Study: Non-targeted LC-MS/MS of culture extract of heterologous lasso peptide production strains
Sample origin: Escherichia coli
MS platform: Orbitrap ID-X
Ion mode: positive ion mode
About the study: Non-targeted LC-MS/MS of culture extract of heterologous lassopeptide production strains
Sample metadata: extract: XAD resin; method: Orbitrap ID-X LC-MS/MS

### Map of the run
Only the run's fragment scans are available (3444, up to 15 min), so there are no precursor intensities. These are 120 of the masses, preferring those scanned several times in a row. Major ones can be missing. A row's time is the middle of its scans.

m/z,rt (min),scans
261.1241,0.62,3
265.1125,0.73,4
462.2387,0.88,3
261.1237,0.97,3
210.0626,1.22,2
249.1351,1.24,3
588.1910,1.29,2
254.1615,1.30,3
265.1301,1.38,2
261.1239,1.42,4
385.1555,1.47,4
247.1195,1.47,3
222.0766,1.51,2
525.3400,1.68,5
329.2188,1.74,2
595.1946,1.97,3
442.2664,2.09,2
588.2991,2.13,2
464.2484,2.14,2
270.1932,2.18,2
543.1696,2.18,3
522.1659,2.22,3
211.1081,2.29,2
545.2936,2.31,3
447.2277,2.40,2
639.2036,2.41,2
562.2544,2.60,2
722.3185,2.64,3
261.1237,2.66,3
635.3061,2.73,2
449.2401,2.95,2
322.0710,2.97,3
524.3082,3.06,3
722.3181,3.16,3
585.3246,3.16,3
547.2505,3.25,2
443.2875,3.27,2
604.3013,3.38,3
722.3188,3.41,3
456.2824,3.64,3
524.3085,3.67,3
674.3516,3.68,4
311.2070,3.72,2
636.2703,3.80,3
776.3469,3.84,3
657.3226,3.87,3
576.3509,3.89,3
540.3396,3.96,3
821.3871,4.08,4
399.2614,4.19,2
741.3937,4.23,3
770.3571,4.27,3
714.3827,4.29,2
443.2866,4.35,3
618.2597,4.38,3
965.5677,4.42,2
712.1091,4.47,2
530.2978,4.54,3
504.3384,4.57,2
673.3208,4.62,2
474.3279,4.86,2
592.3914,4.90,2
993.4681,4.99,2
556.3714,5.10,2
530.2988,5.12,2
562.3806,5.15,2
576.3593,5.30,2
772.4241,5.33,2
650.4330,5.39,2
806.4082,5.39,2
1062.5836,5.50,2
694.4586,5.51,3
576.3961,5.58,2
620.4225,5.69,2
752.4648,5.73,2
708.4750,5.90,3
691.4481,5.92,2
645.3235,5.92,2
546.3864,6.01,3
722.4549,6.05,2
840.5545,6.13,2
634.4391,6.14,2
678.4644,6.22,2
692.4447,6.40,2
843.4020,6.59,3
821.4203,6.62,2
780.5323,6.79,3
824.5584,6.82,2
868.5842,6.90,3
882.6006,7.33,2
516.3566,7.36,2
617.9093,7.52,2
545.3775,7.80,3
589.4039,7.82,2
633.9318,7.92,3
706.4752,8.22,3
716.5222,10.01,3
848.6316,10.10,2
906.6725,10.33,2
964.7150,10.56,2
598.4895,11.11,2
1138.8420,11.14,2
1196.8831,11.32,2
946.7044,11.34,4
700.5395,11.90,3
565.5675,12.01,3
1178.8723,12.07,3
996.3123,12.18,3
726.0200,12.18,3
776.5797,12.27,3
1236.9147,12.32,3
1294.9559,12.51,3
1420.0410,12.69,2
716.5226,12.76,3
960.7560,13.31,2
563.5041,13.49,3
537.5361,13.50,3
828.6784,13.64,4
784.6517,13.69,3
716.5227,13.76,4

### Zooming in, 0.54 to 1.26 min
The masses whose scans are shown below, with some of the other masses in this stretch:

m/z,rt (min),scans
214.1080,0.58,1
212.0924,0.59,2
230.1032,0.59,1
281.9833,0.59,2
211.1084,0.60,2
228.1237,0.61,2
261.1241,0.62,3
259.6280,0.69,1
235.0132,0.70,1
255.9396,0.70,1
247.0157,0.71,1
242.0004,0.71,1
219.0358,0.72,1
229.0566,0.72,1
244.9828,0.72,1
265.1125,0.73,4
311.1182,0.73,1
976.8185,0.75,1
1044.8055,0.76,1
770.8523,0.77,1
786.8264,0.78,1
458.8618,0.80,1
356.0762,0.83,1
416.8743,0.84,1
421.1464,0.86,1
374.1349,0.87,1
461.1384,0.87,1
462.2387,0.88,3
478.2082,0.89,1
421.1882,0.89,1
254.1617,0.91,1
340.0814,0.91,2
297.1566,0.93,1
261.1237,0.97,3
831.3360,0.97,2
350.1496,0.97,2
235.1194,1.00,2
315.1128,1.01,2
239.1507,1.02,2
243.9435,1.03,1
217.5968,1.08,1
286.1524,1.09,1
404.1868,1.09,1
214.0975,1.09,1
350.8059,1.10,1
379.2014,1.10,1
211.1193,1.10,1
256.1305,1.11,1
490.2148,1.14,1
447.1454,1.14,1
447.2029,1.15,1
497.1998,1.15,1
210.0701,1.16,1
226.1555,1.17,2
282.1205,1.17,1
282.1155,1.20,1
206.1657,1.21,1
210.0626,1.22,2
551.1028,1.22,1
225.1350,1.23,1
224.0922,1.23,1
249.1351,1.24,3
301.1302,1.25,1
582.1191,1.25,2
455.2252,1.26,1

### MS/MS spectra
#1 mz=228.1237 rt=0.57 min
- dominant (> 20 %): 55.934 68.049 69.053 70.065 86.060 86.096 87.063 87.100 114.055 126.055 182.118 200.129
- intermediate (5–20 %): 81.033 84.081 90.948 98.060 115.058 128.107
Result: Tentative composition C11H18NO4+. Estimated probability 0.77.
Assigned peaks:
68.049 C4H6N+
70.065 C4H8N+
81.033 C5H5O+
84.081 C5H10N+
86.060 C4H8NO+
86.096 C5H12N+
98.060 C5H8NO+
114.055 C5H8NO2+
126.055 C6H8NO2+
128.107 C7H14NO+
182.118 C10H16NO2+ (CH2O2 lost)
200.129 C10H18NO3+ (CO lost)

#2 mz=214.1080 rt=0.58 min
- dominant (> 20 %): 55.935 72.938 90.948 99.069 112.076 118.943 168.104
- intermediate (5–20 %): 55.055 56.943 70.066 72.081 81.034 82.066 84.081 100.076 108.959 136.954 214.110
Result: Tentative composition C10H16NO4+. Some main peaks are unassigned, so the spectrum may be mixed.

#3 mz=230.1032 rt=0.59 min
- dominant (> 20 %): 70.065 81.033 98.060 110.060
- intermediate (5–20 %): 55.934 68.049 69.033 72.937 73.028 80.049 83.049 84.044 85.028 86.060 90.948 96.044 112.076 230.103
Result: Tentative composition C10H16NO5+. Estimated probability 0.82.
Assigned peaks:
68.049 C4H6N+
69.033 C4H5O+
70.065 C4H8N+
73.028 C3H5O2+
80.049 C5H6N+
81.033 C5H5O+
83.049 C5H7O+
84.044 C4H6NO+
85.028 C4H5O2+
86.060 C4H8NO+
96.044 C5H6NO+
98.060 C5H8NO+
110.060 C6H8NO+
112.076 C6H10NO+
230.103 precursor

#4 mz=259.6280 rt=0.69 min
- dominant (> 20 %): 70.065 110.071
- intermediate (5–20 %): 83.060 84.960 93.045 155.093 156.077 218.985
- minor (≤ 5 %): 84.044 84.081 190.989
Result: Not annotated.

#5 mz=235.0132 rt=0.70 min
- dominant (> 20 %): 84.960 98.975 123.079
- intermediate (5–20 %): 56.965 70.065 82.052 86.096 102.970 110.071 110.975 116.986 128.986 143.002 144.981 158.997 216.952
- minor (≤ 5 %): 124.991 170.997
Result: Likely calcium adduct ion: CaC6H11O7+. Estimated probability 0.60.

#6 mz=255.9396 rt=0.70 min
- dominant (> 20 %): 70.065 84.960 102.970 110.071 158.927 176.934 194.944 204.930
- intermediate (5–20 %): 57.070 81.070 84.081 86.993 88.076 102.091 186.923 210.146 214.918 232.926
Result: Likely inorganic or metal-containing ion. Estimated probability 0.80.

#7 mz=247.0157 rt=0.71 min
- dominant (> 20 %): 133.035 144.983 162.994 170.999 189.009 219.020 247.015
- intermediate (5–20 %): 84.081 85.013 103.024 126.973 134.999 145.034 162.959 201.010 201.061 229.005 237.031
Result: Neutral losses: CO to 219.020. Ranked ion formulas (unconfirmed): C12H8O4P+, score 0.43; C13H8ClO3+, score 0.09.

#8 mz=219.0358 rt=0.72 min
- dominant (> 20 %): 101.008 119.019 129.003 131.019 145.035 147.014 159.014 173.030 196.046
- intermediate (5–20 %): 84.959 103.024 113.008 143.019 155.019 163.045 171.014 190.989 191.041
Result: Neutral losses: CO to 191.041, CH2O2 to 173.030, C2H4O2 to 159.014, C2H2O3 to 145.035.

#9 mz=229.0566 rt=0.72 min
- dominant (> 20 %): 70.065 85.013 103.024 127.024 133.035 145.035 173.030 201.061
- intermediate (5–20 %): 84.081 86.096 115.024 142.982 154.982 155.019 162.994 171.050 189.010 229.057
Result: Neutral losses: CO to 201.061. Small ions: 70.065 C4H8N+. Commonly read as 70.065 (proline immonium), though other structures fit.

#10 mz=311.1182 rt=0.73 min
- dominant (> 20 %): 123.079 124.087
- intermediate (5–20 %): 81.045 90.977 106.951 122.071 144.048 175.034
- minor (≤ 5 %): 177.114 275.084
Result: Small ions: 124.087 C6H10N3+, 122.071 C6H8N3+, 81.045 C4H5N2+. Ranked ion formulas (unconfirmed): C13H19N4O3S+, score 0.17.

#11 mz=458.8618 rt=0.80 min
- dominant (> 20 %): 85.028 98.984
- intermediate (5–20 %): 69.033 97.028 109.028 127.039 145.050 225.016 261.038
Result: Small ions: 127.039 C6H7O3+, 109.028 C6H5O2+, 97.028 C5H5O2+, 85.028 C4H5O2+, 69.033 C4H5O+.

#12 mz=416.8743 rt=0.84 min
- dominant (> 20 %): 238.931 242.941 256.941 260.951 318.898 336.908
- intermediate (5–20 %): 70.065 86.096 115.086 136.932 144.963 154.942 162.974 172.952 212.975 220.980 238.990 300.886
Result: Likely inorganic or metal-containing ion. Estimated probability 0.80.

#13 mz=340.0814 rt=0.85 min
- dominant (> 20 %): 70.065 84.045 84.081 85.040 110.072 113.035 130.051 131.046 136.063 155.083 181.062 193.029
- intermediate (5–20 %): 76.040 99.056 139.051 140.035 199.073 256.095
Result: Small ions: 99.056 C4H7N2O+, 85.040 C3H5N2O+, 84.081 C5H10N+, 84.045 C4H6NO+, 76.040 C2H6NO2+, 70.065 C4H8N+. Commonly read as 84.081 (lysine or pipecolate immonium), 84.045 (glutamate or glutamine fragment), 70.065 (proline immonium), though other structures fit.

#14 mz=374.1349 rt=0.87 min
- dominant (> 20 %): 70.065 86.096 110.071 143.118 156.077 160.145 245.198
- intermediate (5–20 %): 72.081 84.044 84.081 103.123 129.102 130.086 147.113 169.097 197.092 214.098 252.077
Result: Ranked ion formulas (unconfirmed): C18H20N3O6+, score 0.68. If right, neutral C18H19N3O6, [M+H]+. Assuming C18H20N3O6+: fragments: 252.077 C14H10N3O2+, 214.098 C12H12N3O+, 197.092 C9H13N2O3+, 169.097 C8H13N2O2+, 156.077 C6H10N3O2+, 130.086 C6H12NO2+, 129.102 C6H13N2O+, 110.071 C5H8N3+, 86.096 C5H12N+, 84.081 C5H10N+, 84.044 C4H6NO+, 72.081 C4H10N+, 70.065 C4H8N+.

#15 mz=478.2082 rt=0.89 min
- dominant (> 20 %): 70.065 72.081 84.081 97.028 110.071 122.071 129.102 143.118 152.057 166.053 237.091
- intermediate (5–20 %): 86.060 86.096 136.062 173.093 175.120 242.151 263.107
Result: Small ions: 143.118 C7H15N2O+, 129.102 C6H13N2O+, 122.071 C6H8N3+, 110.071 C5H8N3+, 86.096 C5H12N+, 86.060 C4H8NO+, 84.081 C5H10N+, 72.081 C4H10N+, 70.065 C4H8N+. Commonly read as 110.071 (histidine immonium), 86.096 (leucine or isoleucine immonium), 84.081 (lysine or pipecolate immonium), though other structures fit.

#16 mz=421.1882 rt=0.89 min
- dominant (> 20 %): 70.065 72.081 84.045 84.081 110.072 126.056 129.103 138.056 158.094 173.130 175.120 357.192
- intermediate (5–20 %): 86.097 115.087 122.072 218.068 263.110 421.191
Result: Ranked ion formulas (unconfirmed): C20H26FN4O5+, score 0.85. If right, neutral C20H25FN4O5, [M+H]+. Assuming C20H26FN4O5+: fragment formulas: 129.103 C6H13N2O+, 115.087 C5H11N2O+, 86.097 C5H12N+, 84.081 C5H10N+, 84.045 C4H6NO+, 72.081 C4H10N+, 70.065 C4H8N+.

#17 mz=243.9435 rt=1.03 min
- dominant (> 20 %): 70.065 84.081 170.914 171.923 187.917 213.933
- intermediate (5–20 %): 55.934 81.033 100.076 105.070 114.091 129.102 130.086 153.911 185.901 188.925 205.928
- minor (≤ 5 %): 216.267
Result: Neutral losses: CH2O to 213.933.

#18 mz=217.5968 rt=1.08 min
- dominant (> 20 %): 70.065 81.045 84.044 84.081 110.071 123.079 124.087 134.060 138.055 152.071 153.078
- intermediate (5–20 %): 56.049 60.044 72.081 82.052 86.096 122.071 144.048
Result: Unknown.

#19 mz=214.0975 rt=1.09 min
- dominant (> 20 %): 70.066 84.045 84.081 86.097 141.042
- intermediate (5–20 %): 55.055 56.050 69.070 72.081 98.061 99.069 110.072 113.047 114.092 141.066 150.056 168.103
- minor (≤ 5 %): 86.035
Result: Ranked ion formulas (unconfirmed): C12H12N3O+, score 0.83. If right, neutral C12H11N3O, [M+H]+. Assuming C12H12N3O+: peaks explained: 110.072 C5H8N3+, 98.061 C5H8NO+, 84.045 C4H6NO+, 70.066 C4H8N+, 56.050 C3H6N+, 55.055 C4H7+.

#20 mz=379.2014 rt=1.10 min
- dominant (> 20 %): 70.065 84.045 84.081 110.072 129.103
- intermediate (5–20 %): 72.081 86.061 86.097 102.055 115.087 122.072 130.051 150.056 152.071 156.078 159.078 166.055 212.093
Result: Small ions: 152.071 C8H10NO2+, 115.087 C5H11N2O+, 102.055 C4H8NO2+, 86.097 C5H12N+, 86.061 C4H8NO+, 84.081 C5H10N+, 84.045 C4H6NO+, 72.081 C4H10N+, 70.065 C4H8N+. Commonly read as 86.097 (leucine or isoleucine immonium), 84.081 (lysine or pipecolate immonium), 84.045 (glutamate or glutamine fragment), though other structures fit.

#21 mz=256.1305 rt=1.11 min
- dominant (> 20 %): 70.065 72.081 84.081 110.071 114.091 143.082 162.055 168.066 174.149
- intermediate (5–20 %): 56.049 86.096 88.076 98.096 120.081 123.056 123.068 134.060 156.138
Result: Neutral losses: C6H10O4 to 110.071. Small ions: 174.149 C9H20NO2+, 168.066 C8H10NO3+, 156.138 C9H18NO+, 143.082 C6H11N2O2+, 123.056 C6H7N2O+, 120.081 C8H10N+, 114.091 C6H12NO+, 110.071 C5H8N3+, 98.096 C6H12N+, 88.076 C4H10NO+, 86.096 C5H12N+, 84.081 C5H10N+, 72.081 C4H10N+, 70.065 C4H8N+, 56.049 C3H6N+. Commonly read as 110.071 (histidine immonium), 86.096 (leucine or isoleucine immonium), 84.081 (lysine or pipecolate immonium), though other structures fit.

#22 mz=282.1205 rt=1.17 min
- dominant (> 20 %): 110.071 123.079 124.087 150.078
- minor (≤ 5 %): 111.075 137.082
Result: The ion is C11H16N5O4+. A better scan would help confirm this. Estimated probability 0.93.
Assigned peaks:
110.071 C5H8N3+
123.079 C6H9N3+•
124.087 C6H10N3+
150.078 C6H8N5+

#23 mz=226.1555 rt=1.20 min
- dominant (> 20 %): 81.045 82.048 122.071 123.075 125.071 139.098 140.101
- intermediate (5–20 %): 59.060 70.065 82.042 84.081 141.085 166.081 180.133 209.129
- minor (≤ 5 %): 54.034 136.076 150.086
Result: Ion C11H20N3O2+, likely [M+H]+ of C11H19N3O2; structure open. Estimated probability 0.85. Likely class: Carboxylic acids and derivatives.
Assigned peaks:
54.034 C3H4N+
59.060 C2H7N2+
70.065 C4H8N+
81.045 C4H5N2+
84.081 C5H10N+
122.071 C6H8N3+
125.071 C6H9N2O+
136.076 C8H10NO+ (C3H10N2O lost)
209.129 C11H17N2O2+ (NH3 lost)

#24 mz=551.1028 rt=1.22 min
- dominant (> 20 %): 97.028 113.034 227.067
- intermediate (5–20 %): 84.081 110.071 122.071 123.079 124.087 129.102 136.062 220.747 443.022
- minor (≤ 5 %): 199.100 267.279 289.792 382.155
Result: Ion C18H24N4O14P+, likely [M+H]+ of C18H23N4O14P; structure open. Estimated probability 0.82. Likely class: Pyrimidine nucleotides.
Assigned peaks:
84.081 C5H10N+
97.028 C5H5O2+
110.071 C5H8N3+
113.034 C4H5N2O2+
122.071 C6H8N3+
124.087 C6H10N3+
129.102 C6H13N2O+
Candidates for C18H23N4O14P [M+H]+, with the chance of each:
Uridylyl-(3',5')-uridine, O=c1ccn(C2OC(COP(=O)(O)OC3C(CO)OC(n4ccc(=O)[nH]c4=O)C3O)C(O)C2O)c(=O)[nH]1 (0.46)
O=c1ccn(C2OC(COP(=O)(O)OC3C(O)C(CO)OC3n3ccc(=O)[nH]c3=O)C(O)C2O)c(=O)[nH]1 (0.13)
O=c1ccn(C2OC(COP(=O)(O)OCC3OC(n4ccc(=O)[nH]c4=O)C(O)C3O)C(O)C2O)c(=O)[nH]1 (0.09)
O=c1ccn(C2OC(COP(=O)(O)C3(O)C(CO)OC(n4ccc(=O)[nH]c4=O)C3O)C(O)C2O)c(=O)[nH]1 (0.04)
other (0.28)

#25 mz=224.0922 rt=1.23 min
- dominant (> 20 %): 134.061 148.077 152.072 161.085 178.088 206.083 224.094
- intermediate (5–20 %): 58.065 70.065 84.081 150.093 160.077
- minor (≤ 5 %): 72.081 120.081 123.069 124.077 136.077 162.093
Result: Neutral losses: CH2O2 + H2O to 160.077, C2H2O3 to 150.093. Small ions: 120.081 C8H10N+, 84.081 C5H10N+, 72.081 C4H10N+, 70.065 C4H8N+, 58.065 C3H8N+. Commonly read as 84.081 (lysine or pipecolate immonium), 70.065 (proline immonium), though other structures fit.

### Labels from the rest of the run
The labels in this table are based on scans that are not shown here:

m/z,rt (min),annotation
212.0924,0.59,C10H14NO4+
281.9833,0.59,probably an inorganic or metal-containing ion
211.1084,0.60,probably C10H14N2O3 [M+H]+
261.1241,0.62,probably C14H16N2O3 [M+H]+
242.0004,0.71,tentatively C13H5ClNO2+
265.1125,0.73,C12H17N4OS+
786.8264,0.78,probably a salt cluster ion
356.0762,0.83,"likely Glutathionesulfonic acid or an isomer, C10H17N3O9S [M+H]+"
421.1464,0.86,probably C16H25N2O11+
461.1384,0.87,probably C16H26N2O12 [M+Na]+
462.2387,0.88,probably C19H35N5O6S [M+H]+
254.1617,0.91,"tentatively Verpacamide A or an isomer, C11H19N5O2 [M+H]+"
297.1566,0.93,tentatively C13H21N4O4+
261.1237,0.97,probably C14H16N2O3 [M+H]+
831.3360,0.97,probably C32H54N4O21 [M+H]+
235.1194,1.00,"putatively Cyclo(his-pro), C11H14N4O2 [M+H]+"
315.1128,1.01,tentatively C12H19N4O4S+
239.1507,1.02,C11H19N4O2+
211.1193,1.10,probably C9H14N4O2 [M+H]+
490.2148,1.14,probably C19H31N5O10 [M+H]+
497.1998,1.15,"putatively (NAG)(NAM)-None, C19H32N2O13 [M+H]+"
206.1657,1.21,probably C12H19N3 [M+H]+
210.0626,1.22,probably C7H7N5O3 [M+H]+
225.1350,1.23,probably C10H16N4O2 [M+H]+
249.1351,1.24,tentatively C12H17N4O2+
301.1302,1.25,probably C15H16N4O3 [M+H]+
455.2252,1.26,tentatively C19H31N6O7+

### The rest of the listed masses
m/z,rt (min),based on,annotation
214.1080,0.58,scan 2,tentatively C10H16NO4+ (the spectrum may be mixed)
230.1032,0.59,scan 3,tentatively C10H16NO5+
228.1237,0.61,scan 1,tentatively C11H18NO4+
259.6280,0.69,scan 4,not assigned
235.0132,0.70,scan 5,probably a calcium adduct ion
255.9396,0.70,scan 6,probably an inorganic or metal-containing ion
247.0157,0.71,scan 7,not assigned
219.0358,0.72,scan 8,not assigned
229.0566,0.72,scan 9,not assigned
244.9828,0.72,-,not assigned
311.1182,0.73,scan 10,not assigned
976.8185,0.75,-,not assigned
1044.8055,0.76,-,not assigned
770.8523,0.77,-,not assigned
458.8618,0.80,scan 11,not assigned
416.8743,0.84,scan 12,probably an inorganic or metal-containing ion
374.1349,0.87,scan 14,not assigned
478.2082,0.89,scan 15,not assigned
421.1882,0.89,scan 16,not assigned
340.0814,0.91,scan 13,not assigned
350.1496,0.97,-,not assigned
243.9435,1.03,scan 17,not assigned
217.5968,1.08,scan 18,not assigned
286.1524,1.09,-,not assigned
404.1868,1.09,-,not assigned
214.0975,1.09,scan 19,not assigned
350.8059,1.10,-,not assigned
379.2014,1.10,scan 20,not assigned
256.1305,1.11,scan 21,not assigned
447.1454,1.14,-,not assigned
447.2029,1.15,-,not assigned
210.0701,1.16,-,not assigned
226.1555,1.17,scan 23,probably C11H19N3O2 [M+H]+
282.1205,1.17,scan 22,probably C11H16N5O4+
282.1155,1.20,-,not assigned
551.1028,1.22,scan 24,probably C18H23N4O14P [M+H]+
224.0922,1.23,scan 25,not assigned
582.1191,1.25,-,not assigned